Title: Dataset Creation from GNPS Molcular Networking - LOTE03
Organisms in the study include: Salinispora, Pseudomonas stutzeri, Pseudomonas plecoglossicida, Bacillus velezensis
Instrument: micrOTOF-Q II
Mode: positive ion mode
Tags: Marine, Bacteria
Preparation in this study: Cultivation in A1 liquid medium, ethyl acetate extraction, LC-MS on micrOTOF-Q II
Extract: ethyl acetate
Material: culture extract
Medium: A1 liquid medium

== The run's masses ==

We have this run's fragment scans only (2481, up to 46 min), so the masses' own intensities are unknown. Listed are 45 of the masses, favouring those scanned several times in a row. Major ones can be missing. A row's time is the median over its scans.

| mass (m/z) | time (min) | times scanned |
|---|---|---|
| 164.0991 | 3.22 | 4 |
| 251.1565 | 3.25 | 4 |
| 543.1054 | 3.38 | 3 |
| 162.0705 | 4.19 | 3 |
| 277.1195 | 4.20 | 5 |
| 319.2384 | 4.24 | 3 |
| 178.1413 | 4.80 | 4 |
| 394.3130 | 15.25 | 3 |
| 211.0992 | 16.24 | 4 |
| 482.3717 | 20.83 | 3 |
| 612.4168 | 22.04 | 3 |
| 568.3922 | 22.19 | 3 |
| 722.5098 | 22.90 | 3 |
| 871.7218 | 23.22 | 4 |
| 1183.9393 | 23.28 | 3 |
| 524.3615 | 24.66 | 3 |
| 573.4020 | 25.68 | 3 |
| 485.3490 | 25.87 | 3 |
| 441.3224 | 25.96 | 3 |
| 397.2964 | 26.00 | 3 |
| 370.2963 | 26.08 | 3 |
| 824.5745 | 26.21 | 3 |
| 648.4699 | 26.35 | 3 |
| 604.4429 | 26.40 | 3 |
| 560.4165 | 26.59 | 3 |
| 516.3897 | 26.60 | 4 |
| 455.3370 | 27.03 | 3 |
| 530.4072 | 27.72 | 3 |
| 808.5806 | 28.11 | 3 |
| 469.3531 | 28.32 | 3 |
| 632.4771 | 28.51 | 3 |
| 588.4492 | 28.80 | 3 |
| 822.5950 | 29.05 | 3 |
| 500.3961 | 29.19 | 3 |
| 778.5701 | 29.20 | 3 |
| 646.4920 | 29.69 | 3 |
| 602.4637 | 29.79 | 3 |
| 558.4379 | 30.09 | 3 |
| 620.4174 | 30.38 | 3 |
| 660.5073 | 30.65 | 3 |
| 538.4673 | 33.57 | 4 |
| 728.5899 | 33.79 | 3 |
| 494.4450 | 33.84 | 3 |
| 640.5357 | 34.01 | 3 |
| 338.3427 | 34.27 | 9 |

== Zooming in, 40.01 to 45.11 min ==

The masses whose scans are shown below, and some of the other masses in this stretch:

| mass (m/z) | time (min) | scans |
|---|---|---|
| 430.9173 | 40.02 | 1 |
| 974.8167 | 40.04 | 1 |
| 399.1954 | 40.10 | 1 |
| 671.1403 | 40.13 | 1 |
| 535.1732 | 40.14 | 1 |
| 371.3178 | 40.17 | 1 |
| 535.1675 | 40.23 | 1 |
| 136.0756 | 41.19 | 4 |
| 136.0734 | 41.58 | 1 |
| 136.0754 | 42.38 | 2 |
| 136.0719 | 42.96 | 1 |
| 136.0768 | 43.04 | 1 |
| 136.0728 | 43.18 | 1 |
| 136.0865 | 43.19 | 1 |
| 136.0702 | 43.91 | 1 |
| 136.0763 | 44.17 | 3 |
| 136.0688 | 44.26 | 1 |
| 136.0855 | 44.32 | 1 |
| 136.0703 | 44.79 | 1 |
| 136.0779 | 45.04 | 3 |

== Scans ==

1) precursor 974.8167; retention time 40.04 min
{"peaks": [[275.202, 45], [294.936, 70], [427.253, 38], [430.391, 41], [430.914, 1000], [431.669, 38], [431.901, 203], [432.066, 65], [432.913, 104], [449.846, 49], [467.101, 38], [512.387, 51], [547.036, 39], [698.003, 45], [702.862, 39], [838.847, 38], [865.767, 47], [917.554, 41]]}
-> Assigned ions: 865.767 C57H101O5+, 512.387 C36H50NO+. Tentative composition C63H108NO6+. Much of the strong signal is not assigned to this ion.

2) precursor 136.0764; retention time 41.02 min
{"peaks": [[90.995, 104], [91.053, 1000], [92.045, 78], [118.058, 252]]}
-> Composition C8H10NO+; not identified further.

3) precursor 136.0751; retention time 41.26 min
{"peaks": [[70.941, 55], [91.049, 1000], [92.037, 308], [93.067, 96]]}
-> Tentative composition C8H10NO+. This scan alone may not settle the call. Much of the strong signal is not assigned to this ion.

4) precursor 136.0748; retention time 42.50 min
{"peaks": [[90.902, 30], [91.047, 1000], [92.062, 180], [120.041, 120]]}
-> Tentative composition C8H10NO+. This scan alone may not settle the call. Much of the strong signal is not assigned to this ion.

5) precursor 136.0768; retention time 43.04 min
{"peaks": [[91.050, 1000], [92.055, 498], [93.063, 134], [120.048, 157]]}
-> Tentative composition C8H10NO+. This scan alone may not settle the call. Much of the strong signal is not assigned to this ion.

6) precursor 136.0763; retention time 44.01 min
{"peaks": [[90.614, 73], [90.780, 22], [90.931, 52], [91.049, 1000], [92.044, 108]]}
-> Composition C8H10NO+; not identified further. This scan alone may not settle the call. Much of the strong signal is not assigned to this ion.

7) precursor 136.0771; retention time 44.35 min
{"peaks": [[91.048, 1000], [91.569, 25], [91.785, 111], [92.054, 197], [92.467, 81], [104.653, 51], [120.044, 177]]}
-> Composition C8H10NO+; not identified further. This scan alone may not settle the call. Much of the strong signal is not assigned to this ion.

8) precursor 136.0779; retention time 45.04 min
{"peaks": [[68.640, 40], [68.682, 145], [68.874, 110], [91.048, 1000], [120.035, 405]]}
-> Composition C8H10NO+; not identified further. This scan alone may not settle the call. Much of the strong signal is not assigned to this ion.

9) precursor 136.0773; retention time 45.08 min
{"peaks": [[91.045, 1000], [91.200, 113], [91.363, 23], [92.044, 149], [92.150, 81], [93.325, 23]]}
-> Composition C8H10NO+; not identified further. This scan alone may not settle the call. Much of the strong signal is not assigned to this ion.

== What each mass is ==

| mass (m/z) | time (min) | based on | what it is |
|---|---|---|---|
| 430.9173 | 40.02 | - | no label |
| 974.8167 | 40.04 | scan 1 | tentatively C63H108NO6+ (the spectrum may be mixed) |
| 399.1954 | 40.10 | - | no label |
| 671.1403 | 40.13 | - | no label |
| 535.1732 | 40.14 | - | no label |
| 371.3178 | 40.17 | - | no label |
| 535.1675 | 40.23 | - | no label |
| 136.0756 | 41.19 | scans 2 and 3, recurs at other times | C8H10NO+ (perhaps background, or a peak's tail) |
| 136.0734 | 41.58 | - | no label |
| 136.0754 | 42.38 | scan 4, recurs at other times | tentatively C8H10NO+ (the spectrum may be mixed) (perhaps background, or a peak's tail) |
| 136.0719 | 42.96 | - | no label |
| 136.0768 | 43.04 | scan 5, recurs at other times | tentatively C8H10NO+ (the spectrum may be mixed) (perhaps background, or a peak's tail) |
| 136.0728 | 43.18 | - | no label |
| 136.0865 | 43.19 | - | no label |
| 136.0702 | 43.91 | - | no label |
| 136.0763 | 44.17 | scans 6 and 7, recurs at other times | probably C8H10NO+ (the spectrum may be mixed) (perhaps background, or a peak's tail) |
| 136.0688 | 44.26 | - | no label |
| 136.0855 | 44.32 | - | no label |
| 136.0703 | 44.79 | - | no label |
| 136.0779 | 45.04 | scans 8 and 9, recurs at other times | probably C8H10NO+ (the spectrum may be mixed) (perhaps background, or a peak's tail) |